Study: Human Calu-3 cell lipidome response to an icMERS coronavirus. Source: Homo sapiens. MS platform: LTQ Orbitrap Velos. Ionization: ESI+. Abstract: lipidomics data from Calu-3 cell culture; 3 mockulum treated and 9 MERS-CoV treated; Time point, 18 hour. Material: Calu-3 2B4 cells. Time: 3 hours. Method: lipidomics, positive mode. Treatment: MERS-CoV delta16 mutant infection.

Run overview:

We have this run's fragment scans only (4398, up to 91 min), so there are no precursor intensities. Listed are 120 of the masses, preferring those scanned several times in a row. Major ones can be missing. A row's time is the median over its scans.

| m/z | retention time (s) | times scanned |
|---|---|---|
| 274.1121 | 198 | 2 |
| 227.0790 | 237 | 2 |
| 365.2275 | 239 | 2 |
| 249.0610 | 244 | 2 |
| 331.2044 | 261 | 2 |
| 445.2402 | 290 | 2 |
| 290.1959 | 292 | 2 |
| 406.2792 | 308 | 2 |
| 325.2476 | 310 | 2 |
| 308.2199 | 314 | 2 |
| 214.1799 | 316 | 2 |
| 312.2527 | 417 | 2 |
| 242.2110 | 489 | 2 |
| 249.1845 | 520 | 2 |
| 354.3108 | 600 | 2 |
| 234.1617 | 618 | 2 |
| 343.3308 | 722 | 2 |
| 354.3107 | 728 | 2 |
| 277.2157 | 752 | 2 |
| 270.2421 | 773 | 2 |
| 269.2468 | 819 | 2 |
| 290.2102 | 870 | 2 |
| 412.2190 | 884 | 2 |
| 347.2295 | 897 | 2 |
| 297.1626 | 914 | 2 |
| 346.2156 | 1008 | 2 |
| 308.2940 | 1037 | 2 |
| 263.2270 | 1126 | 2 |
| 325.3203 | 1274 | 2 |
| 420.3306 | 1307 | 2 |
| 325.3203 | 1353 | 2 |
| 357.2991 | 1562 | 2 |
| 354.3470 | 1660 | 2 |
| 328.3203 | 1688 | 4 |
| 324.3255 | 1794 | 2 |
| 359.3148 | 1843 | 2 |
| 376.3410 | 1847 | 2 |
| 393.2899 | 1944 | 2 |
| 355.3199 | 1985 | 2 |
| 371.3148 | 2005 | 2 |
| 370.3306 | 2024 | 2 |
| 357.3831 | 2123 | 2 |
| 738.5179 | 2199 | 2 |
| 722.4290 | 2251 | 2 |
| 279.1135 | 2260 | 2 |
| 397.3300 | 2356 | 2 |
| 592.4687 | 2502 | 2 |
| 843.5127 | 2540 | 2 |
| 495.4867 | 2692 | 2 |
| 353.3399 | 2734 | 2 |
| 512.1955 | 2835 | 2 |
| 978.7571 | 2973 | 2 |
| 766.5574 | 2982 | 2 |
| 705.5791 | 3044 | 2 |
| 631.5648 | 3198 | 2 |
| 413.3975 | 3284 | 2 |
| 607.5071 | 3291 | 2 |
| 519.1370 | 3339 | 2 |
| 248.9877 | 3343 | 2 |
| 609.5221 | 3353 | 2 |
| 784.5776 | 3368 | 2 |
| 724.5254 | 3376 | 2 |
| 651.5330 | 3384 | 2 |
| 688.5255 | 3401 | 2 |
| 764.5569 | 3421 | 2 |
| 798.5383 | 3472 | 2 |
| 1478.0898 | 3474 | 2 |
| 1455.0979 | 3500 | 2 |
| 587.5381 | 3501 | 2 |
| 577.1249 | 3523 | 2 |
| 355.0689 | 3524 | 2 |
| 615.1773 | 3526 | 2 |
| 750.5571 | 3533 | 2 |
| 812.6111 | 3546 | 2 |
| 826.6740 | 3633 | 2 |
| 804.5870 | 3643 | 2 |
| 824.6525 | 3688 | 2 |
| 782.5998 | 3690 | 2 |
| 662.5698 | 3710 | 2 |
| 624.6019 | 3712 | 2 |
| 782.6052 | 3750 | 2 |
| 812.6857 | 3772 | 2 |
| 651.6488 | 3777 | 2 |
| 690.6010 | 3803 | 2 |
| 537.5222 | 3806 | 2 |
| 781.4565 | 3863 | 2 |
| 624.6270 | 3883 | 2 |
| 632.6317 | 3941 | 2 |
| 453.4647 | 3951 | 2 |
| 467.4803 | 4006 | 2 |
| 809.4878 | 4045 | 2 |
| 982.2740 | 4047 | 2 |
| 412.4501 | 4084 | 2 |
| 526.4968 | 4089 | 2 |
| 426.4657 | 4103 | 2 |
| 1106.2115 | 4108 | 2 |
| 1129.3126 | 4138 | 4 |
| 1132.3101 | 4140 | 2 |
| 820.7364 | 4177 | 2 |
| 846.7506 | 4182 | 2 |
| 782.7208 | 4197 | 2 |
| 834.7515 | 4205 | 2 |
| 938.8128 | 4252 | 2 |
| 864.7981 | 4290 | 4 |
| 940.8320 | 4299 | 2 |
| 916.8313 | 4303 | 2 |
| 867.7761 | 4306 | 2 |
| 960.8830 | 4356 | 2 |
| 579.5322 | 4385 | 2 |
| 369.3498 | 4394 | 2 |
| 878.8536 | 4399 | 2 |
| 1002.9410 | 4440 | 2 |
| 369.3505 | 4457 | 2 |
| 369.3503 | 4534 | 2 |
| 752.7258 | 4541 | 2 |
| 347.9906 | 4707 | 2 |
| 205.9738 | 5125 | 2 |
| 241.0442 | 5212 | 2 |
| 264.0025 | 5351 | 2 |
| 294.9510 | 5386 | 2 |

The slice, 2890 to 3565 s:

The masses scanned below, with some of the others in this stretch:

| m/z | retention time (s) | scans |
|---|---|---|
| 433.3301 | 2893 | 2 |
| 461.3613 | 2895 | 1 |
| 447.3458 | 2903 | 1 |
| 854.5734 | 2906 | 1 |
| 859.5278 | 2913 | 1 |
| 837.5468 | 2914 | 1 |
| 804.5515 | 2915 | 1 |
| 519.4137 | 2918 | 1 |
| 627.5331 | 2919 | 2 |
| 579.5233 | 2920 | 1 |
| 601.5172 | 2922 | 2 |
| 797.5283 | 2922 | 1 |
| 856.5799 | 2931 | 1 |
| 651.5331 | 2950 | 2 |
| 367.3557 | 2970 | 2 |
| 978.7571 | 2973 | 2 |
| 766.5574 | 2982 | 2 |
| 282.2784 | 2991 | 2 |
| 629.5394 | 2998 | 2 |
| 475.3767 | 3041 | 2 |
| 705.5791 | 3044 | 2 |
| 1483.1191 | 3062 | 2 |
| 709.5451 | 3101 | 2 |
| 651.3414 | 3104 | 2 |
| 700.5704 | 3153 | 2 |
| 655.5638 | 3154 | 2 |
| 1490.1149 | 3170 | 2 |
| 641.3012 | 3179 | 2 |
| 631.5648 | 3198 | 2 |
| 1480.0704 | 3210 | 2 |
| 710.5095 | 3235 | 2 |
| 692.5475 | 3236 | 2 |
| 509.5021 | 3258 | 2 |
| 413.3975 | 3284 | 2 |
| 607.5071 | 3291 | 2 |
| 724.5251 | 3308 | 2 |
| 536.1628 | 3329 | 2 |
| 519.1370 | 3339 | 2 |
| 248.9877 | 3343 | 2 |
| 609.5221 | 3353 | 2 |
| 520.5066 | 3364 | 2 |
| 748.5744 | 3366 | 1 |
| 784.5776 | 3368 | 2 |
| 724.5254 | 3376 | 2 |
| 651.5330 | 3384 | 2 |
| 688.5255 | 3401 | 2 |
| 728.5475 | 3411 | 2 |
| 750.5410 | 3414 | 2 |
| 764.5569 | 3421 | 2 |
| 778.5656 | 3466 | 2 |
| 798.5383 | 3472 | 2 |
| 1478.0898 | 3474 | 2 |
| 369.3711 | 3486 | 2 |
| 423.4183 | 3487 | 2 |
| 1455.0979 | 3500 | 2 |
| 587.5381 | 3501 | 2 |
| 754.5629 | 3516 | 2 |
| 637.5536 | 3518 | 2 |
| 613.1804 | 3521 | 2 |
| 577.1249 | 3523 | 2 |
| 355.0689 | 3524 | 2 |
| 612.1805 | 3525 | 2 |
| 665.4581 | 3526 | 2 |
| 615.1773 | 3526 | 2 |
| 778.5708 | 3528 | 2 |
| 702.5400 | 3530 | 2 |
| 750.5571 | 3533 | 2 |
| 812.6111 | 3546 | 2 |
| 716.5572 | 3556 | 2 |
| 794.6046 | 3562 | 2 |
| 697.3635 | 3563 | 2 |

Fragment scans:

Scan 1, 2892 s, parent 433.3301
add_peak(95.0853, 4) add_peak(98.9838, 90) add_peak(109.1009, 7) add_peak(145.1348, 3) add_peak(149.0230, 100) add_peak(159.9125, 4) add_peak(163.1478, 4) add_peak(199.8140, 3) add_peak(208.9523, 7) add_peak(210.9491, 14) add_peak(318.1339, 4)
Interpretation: Tentative composition C27H45O4+.

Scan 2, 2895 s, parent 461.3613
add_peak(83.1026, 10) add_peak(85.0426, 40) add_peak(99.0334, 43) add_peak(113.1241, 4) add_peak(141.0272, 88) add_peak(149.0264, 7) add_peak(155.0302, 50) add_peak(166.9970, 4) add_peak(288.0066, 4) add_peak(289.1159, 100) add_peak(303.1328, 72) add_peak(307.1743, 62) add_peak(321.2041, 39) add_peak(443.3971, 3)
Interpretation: Ion formula C29H49O4+; adduct and structure open. A better scan would help confirm this. Much of the strong signal is not assigned to this ion.

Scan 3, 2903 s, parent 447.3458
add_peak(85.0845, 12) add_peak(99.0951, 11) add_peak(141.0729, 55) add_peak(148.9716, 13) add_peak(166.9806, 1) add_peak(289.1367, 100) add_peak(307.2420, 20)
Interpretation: Tentative composition C28H47O4+. A better scan would help confirm this. Much of the strong signal is not assigned to this ion.

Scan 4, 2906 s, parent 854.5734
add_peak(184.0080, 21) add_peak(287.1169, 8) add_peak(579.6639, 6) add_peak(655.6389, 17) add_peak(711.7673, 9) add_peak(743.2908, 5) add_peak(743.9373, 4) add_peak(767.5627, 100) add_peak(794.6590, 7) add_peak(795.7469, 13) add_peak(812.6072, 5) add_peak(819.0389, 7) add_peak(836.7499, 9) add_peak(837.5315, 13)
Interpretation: Tentative composition C43H85NO13P+. A better scan would help confirm this.
Peaks: 184.0080 C3H6NO8+

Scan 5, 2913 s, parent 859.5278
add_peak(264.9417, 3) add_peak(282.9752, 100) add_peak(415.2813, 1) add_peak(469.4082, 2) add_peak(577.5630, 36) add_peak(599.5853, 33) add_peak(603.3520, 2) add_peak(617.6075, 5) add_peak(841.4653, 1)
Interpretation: Tentatively the lipid PI 34:1 (C43H81O13P, [M+Na]+). A better scan would help confirm this.

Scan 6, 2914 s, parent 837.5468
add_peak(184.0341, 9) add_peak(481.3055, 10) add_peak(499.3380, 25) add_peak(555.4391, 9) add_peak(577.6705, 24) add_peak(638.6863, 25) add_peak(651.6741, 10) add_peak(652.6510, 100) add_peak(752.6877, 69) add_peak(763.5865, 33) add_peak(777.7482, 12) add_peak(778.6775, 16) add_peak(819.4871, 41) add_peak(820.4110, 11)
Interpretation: Appears at about the same time as scan 5, and together they fit one molecule, C43H81O13P, as [M+Na]+ there and [M+H]+ here. The ion is then C43H82O13P+.

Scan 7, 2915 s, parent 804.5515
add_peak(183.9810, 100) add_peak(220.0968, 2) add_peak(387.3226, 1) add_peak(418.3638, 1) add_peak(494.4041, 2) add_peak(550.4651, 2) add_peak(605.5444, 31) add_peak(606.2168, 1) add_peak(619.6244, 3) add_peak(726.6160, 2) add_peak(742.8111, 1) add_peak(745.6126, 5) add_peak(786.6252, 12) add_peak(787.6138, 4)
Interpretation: Tentative composition C46H79NO8P+. A better scan would help confirm this.

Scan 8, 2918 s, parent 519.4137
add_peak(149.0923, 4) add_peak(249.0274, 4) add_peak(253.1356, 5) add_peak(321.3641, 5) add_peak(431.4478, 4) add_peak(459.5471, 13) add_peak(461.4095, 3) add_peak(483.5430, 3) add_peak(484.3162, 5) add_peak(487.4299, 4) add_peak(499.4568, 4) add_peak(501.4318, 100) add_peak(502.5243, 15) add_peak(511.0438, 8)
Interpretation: Tentative composition C31H55N2O4+. A better scan would help confirm this.

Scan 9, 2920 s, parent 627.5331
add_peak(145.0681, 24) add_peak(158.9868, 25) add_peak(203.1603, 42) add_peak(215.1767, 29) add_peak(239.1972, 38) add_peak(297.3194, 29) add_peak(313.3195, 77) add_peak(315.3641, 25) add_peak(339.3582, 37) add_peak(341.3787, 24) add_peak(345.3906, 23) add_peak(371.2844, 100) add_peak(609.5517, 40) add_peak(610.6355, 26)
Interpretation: Ion formula C41H71O4+; adduct and structure open. A better scan would help confirm this.

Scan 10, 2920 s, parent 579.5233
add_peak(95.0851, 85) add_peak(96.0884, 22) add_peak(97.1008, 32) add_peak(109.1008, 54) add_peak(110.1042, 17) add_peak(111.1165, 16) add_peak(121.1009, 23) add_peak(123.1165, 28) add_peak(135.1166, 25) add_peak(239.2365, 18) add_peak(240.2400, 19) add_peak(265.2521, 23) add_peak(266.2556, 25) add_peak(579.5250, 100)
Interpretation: Fragments with one fitting formula: 135.1166 C10H15+, 123.1165 C9H15+, 121.1009 C9H13+, 111.1165 C8H15+, 109.1008 C8H13+, 97.1008 C7H13+, 95.0851 C7H11+. No confident formula. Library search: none.

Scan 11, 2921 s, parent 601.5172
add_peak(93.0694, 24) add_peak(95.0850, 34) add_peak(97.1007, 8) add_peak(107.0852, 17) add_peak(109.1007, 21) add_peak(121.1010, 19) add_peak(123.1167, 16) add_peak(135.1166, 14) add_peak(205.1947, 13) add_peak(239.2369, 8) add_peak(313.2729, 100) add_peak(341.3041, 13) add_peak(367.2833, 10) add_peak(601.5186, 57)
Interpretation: Tentative composition C39H69O4+.
Peaks: 93.0694 C7H9+; 95.0850 C7H11+; 97.1007 C7H13+; 107.0852 C8H11+; 109.1007 C8H13+; 121.1010 C9H13+; 123.1167 C9H15+; 135.1166 C10H15+; 205.1947 C15H25+; 239.2369 C16H31O+; 313.2729 C19H37O3+; 341.3041 C21H41O3+; 367.2833 C22H39O4+; 601.5186 C39H69O4+ precursor

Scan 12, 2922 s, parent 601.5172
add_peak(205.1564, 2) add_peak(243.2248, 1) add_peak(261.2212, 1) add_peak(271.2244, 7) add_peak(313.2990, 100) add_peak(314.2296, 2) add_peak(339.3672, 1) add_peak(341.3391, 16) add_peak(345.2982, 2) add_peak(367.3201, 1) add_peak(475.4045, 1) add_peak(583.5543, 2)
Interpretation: Ion formula C39H69O4+; adduct and structure open. A better scan would help confirm this. Much of the strong signal is not assigned to this ion.

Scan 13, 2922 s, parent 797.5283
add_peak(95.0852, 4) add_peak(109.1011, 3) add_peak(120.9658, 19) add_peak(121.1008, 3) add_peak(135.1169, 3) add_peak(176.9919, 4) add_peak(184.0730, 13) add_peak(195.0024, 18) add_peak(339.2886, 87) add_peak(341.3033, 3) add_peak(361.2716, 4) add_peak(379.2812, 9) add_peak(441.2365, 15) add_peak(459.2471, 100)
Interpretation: Tentative composition C42H79NaO10P+.
Peaks: 176.9919 C3H7NaO5P+; 195.0024 C3H9NaO6P+; 339.2886 C21H39O3+; 379.2812 C21H40NaO4+; 441.2365 C21H39NaO6P+; 459.2471 C21H41NaO7P+

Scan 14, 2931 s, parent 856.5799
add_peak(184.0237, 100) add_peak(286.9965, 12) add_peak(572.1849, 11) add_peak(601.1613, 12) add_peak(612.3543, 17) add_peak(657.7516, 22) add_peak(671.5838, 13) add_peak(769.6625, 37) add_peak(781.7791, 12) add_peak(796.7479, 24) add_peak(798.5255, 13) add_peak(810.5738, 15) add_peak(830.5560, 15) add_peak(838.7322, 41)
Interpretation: Tentatively the lipid PC 40:6 (C48H84NO8P, [M+Na]+).

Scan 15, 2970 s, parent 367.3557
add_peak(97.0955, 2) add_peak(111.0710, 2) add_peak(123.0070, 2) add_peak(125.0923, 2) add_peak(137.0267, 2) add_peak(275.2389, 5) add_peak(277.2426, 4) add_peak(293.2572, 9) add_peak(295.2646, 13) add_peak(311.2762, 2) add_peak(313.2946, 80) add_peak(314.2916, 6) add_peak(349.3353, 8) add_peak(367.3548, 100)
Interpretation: Tentative composition C24H47O2+.

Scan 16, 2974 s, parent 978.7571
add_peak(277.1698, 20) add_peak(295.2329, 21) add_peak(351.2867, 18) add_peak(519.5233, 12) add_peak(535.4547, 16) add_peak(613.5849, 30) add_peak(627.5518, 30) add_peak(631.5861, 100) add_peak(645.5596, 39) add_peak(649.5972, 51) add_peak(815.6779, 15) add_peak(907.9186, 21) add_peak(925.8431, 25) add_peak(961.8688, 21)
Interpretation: Tentative composition C57H104NO11+. A better scan would help confirm this.

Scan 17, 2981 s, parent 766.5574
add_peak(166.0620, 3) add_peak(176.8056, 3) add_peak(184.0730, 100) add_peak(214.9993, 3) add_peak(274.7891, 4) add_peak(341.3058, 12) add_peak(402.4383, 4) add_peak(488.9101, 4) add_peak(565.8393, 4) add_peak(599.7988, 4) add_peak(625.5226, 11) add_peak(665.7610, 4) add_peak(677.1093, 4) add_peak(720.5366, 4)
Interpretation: Tentative composition C40H81NO10P+. Class: Glycerophospholipids.
Peaks: 184.0730 C5H15NO4P+; 341.3058 C21H41O3+

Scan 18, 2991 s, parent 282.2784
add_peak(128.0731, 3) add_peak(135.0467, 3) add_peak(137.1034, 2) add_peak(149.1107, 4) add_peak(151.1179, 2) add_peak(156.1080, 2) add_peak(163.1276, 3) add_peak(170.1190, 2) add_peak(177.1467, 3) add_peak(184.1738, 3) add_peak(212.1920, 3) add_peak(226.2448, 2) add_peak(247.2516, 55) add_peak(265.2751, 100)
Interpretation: Ion C18H36NO+, likely [M+H]+ of C18H35NO; structure open. Class: Fatty Acyls. A better scan would help confirm this.

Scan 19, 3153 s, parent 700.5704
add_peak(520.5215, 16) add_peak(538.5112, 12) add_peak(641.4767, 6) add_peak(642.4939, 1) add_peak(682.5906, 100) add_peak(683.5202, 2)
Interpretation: Tentative composition C40H78NO8+. Much of the strong signal is not assigned to this ion.

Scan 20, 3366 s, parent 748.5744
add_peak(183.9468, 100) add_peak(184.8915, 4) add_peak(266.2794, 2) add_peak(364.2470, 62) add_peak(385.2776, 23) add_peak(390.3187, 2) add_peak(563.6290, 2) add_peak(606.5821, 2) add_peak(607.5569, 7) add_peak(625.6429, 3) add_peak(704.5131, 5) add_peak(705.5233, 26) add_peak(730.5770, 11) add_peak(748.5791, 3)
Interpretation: Formula candidates: C41H84NO6P2+, score 0.56. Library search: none.

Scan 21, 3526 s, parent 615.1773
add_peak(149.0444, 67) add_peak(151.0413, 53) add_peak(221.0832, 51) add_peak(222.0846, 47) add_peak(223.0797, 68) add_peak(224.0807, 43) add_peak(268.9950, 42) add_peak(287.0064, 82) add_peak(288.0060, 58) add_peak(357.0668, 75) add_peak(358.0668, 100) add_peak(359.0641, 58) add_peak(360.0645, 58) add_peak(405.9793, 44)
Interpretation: Fragments with one fitting formula: 149.0444 C5H9O5+. Formula candidates: C27H32N2NaO13+, score 0.24. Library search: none.

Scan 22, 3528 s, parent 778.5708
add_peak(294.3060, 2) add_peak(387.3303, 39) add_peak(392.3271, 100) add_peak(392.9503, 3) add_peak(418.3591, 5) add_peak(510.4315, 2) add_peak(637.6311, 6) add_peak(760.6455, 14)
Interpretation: Ion C45H81NO7P+, likely [M+H-H2O]+ of C45H82NO8P; structure open.
Peaks: 392.3271 C21H47NO3P+

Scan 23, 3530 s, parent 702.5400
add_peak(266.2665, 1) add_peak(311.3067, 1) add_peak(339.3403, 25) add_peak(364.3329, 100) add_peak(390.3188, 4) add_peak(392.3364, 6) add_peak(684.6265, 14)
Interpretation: Ion C39H77NO7P+, likely [M+H]+ of C39H76NO7P; structure open. Class: Glycerophospholipids. A better scan would help confirm this.

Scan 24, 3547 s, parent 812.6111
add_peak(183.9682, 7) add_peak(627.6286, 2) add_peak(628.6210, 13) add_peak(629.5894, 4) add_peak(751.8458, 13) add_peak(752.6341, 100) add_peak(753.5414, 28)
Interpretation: Ion formula C46H87NO8P+; adduct and structure open. A better scan would help confirm this.

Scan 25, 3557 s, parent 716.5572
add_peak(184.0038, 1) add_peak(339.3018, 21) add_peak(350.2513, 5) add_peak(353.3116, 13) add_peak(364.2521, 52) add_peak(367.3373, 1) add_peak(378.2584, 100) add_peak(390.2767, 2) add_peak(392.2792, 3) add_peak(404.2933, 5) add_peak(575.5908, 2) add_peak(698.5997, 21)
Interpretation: Ion formula C40H79NO7P+; adduct and structure open. A better scan would help confirm this.

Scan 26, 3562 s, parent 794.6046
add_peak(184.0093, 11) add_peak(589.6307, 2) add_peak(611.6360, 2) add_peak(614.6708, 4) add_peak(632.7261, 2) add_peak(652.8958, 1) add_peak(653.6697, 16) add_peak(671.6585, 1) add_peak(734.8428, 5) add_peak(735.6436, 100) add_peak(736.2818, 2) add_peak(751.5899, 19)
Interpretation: Tentative composition C46H85NO7P+.

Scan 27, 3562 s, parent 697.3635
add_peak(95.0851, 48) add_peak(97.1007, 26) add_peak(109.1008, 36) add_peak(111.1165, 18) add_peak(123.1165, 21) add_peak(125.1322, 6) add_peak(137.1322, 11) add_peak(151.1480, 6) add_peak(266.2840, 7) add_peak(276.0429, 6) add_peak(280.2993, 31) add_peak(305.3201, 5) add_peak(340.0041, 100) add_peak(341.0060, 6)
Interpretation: Fragments with one fitting formula: 151.1480 C11H19+, 137.1322 C10H17+, 125.1322 C9H17+, 123.1165 C9H15+, 111.1165 C8H15+, 109.1008 C8H13+, 97.1007 C7H13+, 95.0851 C7H11+. No confident formula. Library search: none.

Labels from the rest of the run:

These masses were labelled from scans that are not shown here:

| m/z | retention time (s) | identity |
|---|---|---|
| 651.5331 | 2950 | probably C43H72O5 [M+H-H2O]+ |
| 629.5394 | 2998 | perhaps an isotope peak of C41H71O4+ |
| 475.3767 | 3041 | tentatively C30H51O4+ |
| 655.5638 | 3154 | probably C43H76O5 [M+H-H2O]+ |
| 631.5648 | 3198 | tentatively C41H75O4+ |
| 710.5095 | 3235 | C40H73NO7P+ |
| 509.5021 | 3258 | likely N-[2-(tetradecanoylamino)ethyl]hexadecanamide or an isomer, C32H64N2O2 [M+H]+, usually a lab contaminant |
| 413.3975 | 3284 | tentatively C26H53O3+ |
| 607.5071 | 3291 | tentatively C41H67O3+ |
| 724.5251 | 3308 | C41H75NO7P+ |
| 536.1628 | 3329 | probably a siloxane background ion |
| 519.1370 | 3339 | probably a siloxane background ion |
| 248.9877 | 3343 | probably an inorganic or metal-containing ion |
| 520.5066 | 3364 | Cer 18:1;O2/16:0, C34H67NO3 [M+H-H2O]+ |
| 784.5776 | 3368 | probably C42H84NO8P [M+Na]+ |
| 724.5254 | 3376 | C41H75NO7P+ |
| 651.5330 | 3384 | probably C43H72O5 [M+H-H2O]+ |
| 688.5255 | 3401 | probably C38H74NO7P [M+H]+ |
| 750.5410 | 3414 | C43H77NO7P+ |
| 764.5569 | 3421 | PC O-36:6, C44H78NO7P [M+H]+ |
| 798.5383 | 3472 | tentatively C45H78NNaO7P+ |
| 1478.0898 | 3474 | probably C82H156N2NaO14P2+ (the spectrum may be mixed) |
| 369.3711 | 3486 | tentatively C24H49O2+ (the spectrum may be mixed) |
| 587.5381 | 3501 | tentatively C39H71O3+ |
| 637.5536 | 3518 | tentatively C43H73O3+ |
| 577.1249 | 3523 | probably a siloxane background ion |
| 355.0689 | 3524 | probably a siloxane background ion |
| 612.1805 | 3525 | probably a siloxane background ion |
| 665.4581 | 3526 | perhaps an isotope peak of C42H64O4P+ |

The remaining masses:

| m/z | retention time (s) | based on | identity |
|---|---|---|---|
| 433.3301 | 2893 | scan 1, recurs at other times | tentatively C27H45O4+ (perhaps background, or a peak's tail) |
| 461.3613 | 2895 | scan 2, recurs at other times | probably C29H49O4+ (the spectrum may be mixed) (perhaps background, or a peak's tail) |
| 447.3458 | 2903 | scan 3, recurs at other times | tentatively C28H47O4+ (the spectrum may be mixed) (perhaps background, or a peak's tail) |
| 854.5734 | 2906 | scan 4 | tentatively C43H85NO13P+ |
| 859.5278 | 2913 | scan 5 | tentatively PI 34:1, C43H81O13P [M+Na]+ |
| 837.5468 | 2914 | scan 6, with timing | probably [M+H]+ of the molecule that gives 859.5278 (tentatively PI 34:1) |
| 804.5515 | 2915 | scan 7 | tentatively C46H79NO8P+ |
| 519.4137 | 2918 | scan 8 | tentatively C31H55N2O4+ |
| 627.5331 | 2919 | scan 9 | probably C41H71O4+ |
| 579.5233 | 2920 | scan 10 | unlabelled |
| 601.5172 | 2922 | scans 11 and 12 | tentatively C39H69O4+ |
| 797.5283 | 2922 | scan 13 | tentatively C42H79NaO10P+ |
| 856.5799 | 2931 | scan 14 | tentatively PC 40:6, C48H84NO8P [M+Na]+ |
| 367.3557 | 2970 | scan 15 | tentatively C24H47O2+ |
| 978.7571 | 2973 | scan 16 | tentatively C57H104NO11+ |
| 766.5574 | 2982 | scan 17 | tentatively C40H81NO10P+ |
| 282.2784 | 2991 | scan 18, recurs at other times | probably C18H35NO [M+H]+ (perhaps background, or a peak's tail) |
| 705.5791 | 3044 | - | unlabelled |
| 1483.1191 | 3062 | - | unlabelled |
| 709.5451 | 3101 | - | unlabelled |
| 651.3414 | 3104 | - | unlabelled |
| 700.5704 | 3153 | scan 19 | tentatively C40H78NO8+ (the spectrum may be mixed) |
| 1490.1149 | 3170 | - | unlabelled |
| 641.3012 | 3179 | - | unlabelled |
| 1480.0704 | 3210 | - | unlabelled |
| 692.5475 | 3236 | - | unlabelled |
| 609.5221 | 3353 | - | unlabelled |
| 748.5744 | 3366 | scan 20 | unlabelled |
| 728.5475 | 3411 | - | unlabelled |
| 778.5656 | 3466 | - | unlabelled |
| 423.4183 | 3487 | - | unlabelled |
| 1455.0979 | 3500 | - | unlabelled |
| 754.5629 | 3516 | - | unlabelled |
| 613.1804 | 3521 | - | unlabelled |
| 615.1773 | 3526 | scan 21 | unlabelled |
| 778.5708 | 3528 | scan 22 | probably C45H82NO8P [M+H-H2O]+ |
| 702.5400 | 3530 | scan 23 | probably C39H76NO7P [M+H]+ |
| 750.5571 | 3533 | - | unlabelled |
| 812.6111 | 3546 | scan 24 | probably C46H87NO8P+ |
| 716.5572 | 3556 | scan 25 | probably C40H79NO7P+ |
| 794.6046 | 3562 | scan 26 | tentatively C46H85NO7P+ |
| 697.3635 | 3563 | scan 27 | unlabelled |

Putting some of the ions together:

- At 2913 s, 2 masses probably come from one molecule, tentatively PI 34:1 (C43H81O13P): 859.5278 [M+Na]+ and 837.5468 [M+H]+.